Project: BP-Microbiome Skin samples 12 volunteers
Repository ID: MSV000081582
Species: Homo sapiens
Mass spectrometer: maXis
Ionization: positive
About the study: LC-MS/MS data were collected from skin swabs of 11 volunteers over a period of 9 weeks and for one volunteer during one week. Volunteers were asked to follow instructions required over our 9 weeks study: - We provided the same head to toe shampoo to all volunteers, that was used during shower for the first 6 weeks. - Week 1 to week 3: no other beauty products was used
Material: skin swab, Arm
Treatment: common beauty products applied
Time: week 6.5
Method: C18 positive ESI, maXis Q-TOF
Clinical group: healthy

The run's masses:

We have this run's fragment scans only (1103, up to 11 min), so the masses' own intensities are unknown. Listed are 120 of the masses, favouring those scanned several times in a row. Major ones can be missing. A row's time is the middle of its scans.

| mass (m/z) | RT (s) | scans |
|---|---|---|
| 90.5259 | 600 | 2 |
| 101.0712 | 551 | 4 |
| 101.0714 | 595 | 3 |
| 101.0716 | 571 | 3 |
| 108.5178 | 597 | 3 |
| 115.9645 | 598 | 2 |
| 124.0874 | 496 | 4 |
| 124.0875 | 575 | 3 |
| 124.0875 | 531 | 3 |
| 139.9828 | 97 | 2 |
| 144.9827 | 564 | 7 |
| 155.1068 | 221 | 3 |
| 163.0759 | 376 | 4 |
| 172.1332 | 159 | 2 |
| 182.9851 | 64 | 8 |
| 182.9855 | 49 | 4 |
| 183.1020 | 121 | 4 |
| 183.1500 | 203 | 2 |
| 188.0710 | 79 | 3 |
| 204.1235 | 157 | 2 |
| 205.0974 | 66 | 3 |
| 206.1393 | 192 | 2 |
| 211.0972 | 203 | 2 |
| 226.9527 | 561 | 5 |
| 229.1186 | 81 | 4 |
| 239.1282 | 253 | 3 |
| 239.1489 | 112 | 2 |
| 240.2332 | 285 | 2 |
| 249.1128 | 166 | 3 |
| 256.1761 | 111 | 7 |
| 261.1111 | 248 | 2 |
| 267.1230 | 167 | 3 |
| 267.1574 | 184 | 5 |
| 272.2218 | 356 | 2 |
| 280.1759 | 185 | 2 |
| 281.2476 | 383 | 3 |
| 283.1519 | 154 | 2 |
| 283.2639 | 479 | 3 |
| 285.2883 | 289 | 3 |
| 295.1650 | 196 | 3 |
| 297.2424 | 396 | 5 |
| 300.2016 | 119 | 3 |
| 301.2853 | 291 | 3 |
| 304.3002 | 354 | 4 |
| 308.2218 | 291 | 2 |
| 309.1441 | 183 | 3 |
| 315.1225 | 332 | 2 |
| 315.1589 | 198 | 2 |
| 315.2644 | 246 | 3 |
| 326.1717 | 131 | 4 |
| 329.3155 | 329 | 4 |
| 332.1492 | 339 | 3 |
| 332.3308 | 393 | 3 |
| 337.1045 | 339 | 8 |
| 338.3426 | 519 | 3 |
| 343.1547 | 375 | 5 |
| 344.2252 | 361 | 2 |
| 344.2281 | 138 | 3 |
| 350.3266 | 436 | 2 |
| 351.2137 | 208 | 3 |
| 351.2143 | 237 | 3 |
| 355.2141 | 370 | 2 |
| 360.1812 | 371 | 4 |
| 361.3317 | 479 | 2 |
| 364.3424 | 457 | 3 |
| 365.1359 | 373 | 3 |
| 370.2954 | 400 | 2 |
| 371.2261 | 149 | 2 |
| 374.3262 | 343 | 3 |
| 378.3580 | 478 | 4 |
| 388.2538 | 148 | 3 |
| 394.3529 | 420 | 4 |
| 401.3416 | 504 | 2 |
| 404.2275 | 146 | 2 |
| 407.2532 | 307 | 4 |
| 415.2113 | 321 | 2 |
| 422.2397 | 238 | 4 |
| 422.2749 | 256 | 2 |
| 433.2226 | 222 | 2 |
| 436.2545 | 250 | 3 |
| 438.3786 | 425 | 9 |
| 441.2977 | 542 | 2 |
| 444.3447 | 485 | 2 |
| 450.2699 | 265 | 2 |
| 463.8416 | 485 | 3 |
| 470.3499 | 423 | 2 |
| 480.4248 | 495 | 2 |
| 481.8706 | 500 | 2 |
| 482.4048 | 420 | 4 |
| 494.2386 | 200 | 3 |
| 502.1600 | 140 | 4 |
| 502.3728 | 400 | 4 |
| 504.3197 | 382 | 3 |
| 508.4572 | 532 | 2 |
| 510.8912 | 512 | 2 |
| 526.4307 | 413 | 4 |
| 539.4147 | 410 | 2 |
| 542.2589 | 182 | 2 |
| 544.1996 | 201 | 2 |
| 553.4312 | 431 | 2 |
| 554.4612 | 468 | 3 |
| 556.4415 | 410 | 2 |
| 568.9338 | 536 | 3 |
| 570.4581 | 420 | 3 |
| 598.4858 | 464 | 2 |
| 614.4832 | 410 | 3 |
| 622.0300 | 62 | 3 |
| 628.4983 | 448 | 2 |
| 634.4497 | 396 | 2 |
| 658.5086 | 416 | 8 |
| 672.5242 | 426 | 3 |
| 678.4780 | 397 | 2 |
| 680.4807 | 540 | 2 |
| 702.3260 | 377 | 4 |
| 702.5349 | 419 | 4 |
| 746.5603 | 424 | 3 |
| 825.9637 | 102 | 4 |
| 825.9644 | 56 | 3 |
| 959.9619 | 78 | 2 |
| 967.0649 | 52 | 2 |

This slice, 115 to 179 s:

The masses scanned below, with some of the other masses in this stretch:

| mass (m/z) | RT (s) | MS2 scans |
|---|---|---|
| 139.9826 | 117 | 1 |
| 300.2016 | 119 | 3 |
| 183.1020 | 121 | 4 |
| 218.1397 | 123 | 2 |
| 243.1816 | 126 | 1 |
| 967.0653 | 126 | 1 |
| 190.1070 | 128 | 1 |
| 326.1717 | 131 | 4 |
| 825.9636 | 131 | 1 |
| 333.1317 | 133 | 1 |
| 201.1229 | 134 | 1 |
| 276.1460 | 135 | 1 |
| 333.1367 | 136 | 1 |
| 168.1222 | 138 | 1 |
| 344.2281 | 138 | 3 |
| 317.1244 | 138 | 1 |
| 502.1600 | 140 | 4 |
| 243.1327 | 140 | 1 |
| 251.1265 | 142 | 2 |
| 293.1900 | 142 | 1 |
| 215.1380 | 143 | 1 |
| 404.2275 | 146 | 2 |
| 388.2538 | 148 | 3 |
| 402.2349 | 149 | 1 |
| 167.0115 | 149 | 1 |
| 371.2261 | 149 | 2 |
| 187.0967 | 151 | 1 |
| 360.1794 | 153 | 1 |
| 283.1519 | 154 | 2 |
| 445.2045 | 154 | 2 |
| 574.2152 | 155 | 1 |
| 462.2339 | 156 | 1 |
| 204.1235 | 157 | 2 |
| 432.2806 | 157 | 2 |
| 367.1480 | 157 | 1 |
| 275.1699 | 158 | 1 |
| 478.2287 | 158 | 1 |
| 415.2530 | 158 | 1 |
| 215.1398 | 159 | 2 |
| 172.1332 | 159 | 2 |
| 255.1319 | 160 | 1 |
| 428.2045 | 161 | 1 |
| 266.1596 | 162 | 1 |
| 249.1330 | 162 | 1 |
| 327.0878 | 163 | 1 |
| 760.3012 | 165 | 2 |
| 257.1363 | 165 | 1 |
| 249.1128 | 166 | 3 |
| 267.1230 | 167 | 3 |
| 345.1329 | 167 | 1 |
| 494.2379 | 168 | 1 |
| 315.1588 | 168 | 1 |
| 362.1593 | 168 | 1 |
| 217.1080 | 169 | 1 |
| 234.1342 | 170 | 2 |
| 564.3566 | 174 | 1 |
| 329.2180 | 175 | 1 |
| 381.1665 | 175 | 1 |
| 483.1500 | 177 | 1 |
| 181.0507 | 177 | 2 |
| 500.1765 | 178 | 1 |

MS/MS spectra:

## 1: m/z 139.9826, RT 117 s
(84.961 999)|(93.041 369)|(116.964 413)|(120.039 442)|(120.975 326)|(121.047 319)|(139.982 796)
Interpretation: Likely inorganic or metal-containing ion. This scan alone may not settle the call. Estimated probability 0.76.

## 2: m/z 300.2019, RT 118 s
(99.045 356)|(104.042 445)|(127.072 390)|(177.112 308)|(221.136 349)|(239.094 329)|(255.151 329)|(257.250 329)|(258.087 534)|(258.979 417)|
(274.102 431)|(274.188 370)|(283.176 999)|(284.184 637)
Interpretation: The ion is C12H30NO7+. This scan alone may not settle the call. Much of the strong signal is not assigned to this ion.

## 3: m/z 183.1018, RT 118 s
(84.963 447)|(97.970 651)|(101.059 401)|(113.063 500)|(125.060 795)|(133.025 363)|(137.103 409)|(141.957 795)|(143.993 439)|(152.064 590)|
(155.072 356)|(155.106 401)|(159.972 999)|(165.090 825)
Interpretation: Precursor loses H2O to 165.090, CO to 155.106.

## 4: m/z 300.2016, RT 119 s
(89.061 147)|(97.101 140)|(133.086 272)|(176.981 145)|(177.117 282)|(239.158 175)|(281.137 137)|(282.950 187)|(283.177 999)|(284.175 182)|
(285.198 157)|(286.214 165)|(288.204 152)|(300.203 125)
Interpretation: The ion is C12H30NO7+. This scan alone may not settle the call. Much of the strong signal is not assigned to this ion.

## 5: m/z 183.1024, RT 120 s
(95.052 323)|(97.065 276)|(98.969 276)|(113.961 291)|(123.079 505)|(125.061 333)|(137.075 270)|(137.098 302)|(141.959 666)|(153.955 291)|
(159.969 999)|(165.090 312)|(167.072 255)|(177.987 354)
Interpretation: Tentative composition C10H15O3+. Much of the strong signal is not assigned to this ion.

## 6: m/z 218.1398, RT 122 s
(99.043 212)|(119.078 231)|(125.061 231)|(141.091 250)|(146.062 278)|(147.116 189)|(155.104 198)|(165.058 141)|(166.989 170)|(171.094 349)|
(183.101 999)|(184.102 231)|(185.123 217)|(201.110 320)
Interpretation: Tentative composition C10H20NO4+.

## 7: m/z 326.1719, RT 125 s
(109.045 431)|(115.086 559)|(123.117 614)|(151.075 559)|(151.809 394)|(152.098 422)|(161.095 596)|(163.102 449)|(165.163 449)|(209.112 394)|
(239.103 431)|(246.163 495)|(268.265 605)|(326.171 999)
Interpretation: Tentative composition C15H24N3O5+. This scan alone may not settle the call.

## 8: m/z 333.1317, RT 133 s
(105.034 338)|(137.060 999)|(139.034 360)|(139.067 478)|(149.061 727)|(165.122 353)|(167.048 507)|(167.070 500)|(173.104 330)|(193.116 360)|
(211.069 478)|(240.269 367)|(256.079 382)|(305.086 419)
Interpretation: Tentative composition C18H21O6+. This scan alone may not settle the call.

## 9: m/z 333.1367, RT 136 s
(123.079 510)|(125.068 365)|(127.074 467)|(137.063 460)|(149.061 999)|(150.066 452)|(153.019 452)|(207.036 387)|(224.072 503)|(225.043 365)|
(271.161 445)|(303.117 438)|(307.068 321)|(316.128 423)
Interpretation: Tentative composition C18H21O6+. This scan alone may not settle the call. Much of the strong signal is not assigned to this ion.

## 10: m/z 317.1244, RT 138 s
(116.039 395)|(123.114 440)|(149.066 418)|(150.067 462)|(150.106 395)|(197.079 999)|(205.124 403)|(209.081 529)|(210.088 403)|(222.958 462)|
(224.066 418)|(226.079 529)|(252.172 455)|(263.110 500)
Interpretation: Tentative composition C14H21O8+. This scan alone may not settle the call. Much of the strong signal is not assigned to this ion.

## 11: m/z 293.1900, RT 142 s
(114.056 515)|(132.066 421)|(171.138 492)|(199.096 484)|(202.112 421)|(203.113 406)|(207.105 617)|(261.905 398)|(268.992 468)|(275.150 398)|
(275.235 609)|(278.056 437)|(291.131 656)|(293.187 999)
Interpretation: Unknown.

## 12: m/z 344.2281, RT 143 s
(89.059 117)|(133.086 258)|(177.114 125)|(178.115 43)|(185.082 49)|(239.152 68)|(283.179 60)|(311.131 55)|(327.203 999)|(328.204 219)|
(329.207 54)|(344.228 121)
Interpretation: Best structure, with high confidence: heptaethylene glycol, OCCOCCOCCOCCOCCOCCOCCO (C14H30O8, [M+NH4]+). Estimated probability 0.93. Class: Organooxygen compounds.
Peaks: 89.059 C4H9O2+ from *CCOCCO; 133.086 C6H13O3+ from *CCOCCOCCO; 185.082 C9H13O4+; 327.203 C14H31O8+ (loss of NH3); 344.228 C14H34NO8+ (precursor)
Possible structures for C14H30O8 [M+NH4]+ (probability): 0.93 heptaethylene glycol, OCCOCCOCCOCCOCCOCCOCCO; 0.07 other

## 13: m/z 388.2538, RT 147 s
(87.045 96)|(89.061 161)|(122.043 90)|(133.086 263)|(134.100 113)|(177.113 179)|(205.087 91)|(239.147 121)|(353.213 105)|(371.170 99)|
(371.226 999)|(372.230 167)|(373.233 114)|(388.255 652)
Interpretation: [M+NH4]+ of C16H34O9, probably Octaethylene glycol, OCCOCCOCCOCCOCCOCCOCCOCCO. This scan alone may not settle the call. Estimated probability 0.78.
Peaks: 87.045 C4H7O2+; 133.086 C6H13O3+ from *CCOCCOCCO; 177.113 C8H17O4+ from *CCOCCOCCOCCO; 205.087 C12H13O3+; 239.147 C10H23O6+ from *OCCOCCOCCOCCOCCO; 371.226 C16H35O9+ (loss of NH3); 388.255 C16H38NO9+ (precursor)
Possible structures for C16H34O9 [M+NH4]+ (probability): 0.78 Octaethylene glycol, OCCOCCOCCOCCOCCOCCOCCOCCO; 0.22 other

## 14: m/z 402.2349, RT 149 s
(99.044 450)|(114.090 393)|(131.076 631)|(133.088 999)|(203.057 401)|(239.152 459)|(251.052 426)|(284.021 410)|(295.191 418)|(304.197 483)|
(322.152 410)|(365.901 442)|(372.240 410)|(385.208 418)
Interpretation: Precursor loses NH3 to 385.208.

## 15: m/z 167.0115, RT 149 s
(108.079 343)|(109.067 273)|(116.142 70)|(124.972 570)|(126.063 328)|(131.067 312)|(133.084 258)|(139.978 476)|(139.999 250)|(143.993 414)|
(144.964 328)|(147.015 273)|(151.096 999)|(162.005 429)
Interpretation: Precursor loses HCN to 139.999.

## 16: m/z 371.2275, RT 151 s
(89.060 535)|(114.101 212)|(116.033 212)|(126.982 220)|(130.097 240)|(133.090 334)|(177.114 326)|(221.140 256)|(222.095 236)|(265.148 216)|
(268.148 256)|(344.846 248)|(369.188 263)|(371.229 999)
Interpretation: Comes out with scan 13, and the two masses fit one molecule, C16H34O9, as [M+NH4]+ there and [M+H]+ here. So this ion is probably C16H35O9+.

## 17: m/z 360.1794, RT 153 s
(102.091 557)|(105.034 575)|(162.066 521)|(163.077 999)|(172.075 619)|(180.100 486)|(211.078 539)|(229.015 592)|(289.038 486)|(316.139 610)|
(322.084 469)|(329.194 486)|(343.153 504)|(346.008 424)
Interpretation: Tentative composition C20H26NO5+. This scan alone may not settle the call. Much of the strong signal is not assigned to this ion.

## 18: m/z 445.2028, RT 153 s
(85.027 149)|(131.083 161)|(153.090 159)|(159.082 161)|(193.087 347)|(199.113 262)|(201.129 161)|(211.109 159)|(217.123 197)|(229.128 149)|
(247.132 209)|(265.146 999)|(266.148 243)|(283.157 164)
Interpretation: The ion is C21H33O10+. This scan alone may not settle the call. Estimated probability 0.93.
Peaks: 85.027 C4H5O2+; 153.090 C9H13O2+; 159.082 C11H11O+; 193.087 C11H13O3+; 199.113 C14H15O+; 217.123 C14H17O2+; 247.132 C15H19O3+ (loss of C6H14O7); 265.146 C15H21O4+ (loss of C6H12O6)

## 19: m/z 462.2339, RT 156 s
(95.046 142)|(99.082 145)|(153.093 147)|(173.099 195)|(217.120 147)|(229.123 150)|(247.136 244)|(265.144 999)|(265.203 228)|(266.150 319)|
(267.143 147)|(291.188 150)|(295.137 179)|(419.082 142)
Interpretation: Tentative composition C21H36NO10+. Estimated probability 0.54.
Peaks: 229.123 C15H17O2+; 265.144 C15H21O4+ (loss of C6H15NO6); 267.143 C11H23O7+ (loss of C10H13NO3); 295.137 C12H23O8+ (loss of C9H13NO2)

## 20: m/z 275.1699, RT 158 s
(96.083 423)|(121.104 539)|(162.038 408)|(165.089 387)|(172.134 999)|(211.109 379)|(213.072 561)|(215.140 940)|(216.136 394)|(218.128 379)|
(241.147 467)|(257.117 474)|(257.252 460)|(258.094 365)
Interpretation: Fragments with one fitting formula: 172.134 C9H18NO2+.

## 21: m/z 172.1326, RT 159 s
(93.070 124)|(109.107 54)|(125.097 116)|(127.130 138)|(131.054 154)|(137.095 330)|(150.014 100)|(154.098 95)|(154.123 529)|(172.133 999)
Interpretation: The ion is C9H18NO2+. May be an in-source fragment. Estimated probability 1.00.
Peaks: 93.070 C7H9+; 125.097 C8H13O+ (loss of CH5NO); 137.095 C9H13O+ (loss of H2O + NH3); 154.123 C9H16NO+ (loss of H2O); 172.133 C9H18NO2+ (precursor)

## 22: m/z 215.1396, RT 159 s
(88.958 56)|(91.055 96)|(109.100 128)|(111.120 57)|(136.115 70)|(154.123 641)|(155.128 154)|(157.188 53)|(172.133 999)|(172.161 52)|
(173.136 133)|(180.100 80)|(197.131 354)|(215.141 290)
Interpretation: Ion C10H19N2O3+, likely [M+H]+ of C10H18N2O3; structure open. Estimated probability 0.94.
Peaks: 91.055 C7H7+; 109.100 C8H13+ (loss of C2H6N2O3); 154.123 C9H16NO+ (loss of CH3NO2); 172.133 C9H18NO2+ (loss of HNCO); 180.100 C10H14NO2+ (loss of H2O + NH3); 215.141 C10H19N2O3+ (precursor)
Possible structures for C10H18N2O3 [M+H]+ (probability): 0.37 Dethiobiotin, CC1NC(=O)NC1CCCCCC(=O)O; 0.16 2-[1-[(carbamoylamino)methyl]cyclohexyl]acetic acid, NC(=O)NCC1(CC(=O)O)CCCCC1; 0.47 other

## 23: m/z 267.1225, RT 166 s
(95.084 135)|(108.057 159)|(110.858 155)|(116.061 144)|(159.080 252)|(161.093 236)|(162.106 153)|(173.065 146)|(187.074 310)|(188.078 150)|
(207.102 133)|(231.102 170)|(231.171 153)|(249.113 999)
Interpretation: The ion is C14H19O5+. Estimated probability 0.94.
Peaks: 95.084 C7H11+ (loss of C7H8O5); 159.080 C11H11O+ (loss of C3H8O4); 187.074 C12H11O2+; 207.102 C12H15O3+ (loss of C2H4O2); 231.102 C14H15O3+ (loss of 2 H2O); 249.113 C14H17O4+ (loss of H2O)

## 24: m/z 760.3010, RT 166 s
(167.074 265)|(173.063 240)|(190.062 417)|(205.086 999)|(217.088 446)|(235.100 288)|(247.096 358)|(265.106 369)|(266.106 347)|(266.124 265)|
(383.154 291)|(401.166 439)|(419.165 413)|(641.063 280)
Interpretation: The ion is C34H50NO18+. Estimated probability 1.00.
Peaks: 205.086 C12H13O3+; 247.096 C14H15O4+; 265.106 C14H17O5+; 266.124 C10H20NO7+; 383.154 C15H27O11+; 401.166 C15H29O12+

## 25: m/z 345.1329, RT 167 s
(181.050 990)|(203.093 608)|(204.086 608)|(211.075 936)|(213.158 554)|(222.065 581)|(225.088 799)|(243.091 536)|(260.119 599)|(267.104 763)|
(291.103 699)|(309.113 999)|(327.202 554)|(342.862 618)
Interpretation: Tentative composition C19H21O6+. This scan alone may not settle the call. Much of the strong signal is not assigned to this ion.

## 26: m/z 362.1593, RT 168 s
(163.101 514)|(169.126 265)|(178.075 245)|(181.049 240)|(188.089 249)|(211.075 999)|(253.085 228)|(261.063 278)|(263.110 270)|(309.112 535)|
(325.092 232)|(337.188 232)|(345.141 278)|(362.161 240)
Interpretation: Tentative composition C19H24NO6+. Much of the strong signal is not assigned to this ion.

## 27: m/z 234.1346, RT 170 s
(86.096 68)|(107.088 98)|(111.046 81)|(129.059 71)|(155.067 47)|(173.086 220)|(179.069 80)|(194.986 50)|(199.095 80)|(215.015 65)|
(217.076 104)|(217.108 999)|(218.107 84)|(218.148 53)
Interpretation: [M+NH4]+ of C10H16O5; best candidate, uncertain: Lactone G (AA-DEG), O=C1CCCCC(=O)OCCOCCO1. This scan alone may not settle the call. Estimated probability 0.51.
Peaks: 199.095 C10H15O4+ (loss of H2O + NH3); 217.108 C10H17O5+ (loss of NH3)
Possible structures for C10H16O5 [M+NH4]+ (probability): 0.51 Lactone G (AA-DEG), O=C1CCCCC(=O)OCCOCCO1; 0.04 6-O-ethenyl 1-O-(2-hydroxyethyl) hexanedioate, C=COC(=O)CCCCC(=O)OCCO; 0.03 6-(2-ethenoxyethoxy)-6-oxohexanoic acid, C=COCCOC(=O)CCCCC(=O)O; 0.42 other

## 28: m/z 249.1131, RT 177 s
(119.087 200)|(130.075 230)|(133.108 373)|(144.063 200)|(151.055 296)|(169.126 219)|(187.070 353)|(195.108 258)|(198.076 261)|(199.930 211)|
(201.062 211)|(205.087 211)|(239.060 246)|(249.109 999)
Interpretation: Tentative composition C14H17O4+. This scan alone may not settle the call. Much of the strong signal is not assigned to this ion.

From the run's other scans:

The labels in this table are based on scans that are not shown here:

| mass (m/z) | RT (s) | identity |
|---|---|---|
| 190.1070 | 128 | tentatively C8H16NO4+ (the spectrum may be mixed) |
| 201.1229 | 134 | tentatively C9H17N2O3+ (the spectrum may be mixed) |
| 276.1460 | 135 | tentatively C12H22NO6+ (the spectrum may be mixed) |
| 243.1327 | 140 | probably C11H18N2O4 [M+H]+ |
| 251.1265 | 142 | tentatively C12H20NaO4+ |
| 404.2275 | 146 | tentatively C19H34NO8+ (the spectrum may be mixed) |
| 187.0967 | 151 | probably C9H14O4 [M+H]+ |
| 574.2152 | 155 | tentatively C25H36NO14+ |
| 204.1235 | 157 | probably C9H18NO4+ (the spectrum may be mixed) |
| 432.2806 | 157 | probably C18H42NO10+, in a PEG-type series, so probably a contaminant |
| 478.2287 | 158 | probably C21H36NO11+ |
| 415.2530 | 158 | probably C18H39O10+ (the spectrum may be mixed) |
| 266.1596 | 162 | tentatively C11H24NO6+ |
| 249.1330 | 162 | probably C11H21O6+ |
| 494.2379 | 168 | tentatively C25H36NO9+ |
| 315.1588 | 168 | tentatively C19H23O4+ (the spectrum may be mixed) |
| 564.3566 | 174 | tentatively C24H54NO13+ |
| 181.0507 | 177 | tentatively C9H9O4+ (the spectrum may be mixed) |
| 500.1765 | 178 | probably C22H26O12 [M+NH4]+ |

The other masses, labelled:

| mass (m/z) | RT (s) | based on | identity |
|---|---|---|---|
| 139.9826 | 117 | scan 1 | probably an inorganic or metal-containing ion |
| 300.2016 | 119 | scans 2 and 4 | probably C12H30NO7+ (the spectrum may be mixed), in a PEG-type series, so probably a contaminant |
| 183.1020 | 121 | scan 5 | tentatively C10H15O3+ (the spectrum may be mixed) |
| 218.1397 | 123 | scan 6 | tentatively C10H20NO4+ |
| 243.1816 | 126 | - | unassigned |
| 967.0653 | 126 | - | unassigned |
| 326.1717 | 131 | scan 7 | tentatively C15H24N3O5+ |
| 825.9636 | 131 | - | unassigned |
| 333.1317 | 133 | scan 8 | tentatively C18H21O6+ |
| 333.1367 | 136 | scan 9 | tentatively C18H21O6+ (the spectrum may be mixed) |
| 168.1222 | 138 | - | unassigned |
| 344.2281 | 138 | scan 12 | heptaethylene glycol, C14H30O8 [M+NH4]+, usually a lab contaminant |
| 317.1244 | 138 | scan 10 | tentatively C14H21O8+ (the spectrum may be mixed) |
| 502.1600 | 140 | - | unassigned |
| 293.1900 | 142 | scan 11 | unassigned |
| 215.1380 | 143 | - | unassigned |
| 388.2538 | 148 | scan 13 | likely Octaethylene glycol, C16H34O9 [M+NH4]+, usually a lab contaminant |
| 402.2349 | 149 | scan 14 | unassigned |
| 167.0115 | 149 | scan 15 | unassigned |
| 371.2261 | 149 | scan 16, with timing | probably [M+H]+ of the molecule that gives 388.2538 (likely Octaethylene glycol), usually a lab contaminant |
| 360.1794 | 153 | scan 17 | tentatively C20H26NO5+ (the spectrum may be mixed) |
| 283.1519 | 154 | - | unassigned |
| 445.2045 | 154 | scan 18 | probably C21H33O10+ |
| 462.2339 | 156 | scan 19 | tentatively C21H36NO10+ |
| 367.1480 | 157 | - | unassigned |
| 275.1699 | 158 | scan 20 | unassigned |
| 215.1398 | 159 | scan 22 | probably C10H18N2O3 [M+H]+ |
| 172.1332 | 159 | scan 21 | C9H18NO2+ |
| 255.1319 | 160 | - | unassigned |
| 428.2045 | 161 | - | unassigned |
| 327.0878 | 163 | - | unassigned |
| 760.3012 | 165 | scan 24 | C34H50NO18+ |
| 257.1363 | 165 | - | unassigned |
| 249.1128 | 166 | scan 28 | tentatively C14H17O4+ (the spectrum may be mixed) |
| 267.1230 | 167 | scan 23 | C14H19O5+ |
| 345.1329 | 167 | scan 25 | tentatively C19H21O6+ (the spectrum may be mixed) |
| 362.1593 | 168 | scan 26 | tentatively C19H24NO6+ (the spectrum may be mixed) |
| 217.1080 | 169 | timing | probably [M+H]+ of the molecule that gives 234.1342 (tentatively Lactone G (AA-DEG)), usually a lab contaminant |
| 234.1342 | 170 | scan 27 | tentatively Lactone G (AA-DEG), C10H16O5 [M+NH4]+, usually a lab contaminant |
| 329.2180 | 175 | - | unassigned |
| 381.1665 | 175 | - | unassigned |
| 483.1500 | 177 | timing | probably [M+H]+ of the molecule that gives 500.1765 (C22H26O12) |

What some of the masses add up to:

- At 148 s, 2 masses probably come from one molecule, likely Octaethylene glycol (C16H34O9), usually a lab contaminant: 388.2538 [M+NH4]+ and 371.2261 [M+H]+.
- At 170 s, 2 masses probably come from one molecule, tentatively Lactone G (AA-DEG) (C10H16O5), usually a lab contaminant: 234.1342 [M+NH4]+ and 217.1080 [M+H]+.
- At 178 s, 2 masses probably come from one molecule, C22H26O12: 500.1765 [M+NH4]+ and 483.1500 [M+H]+.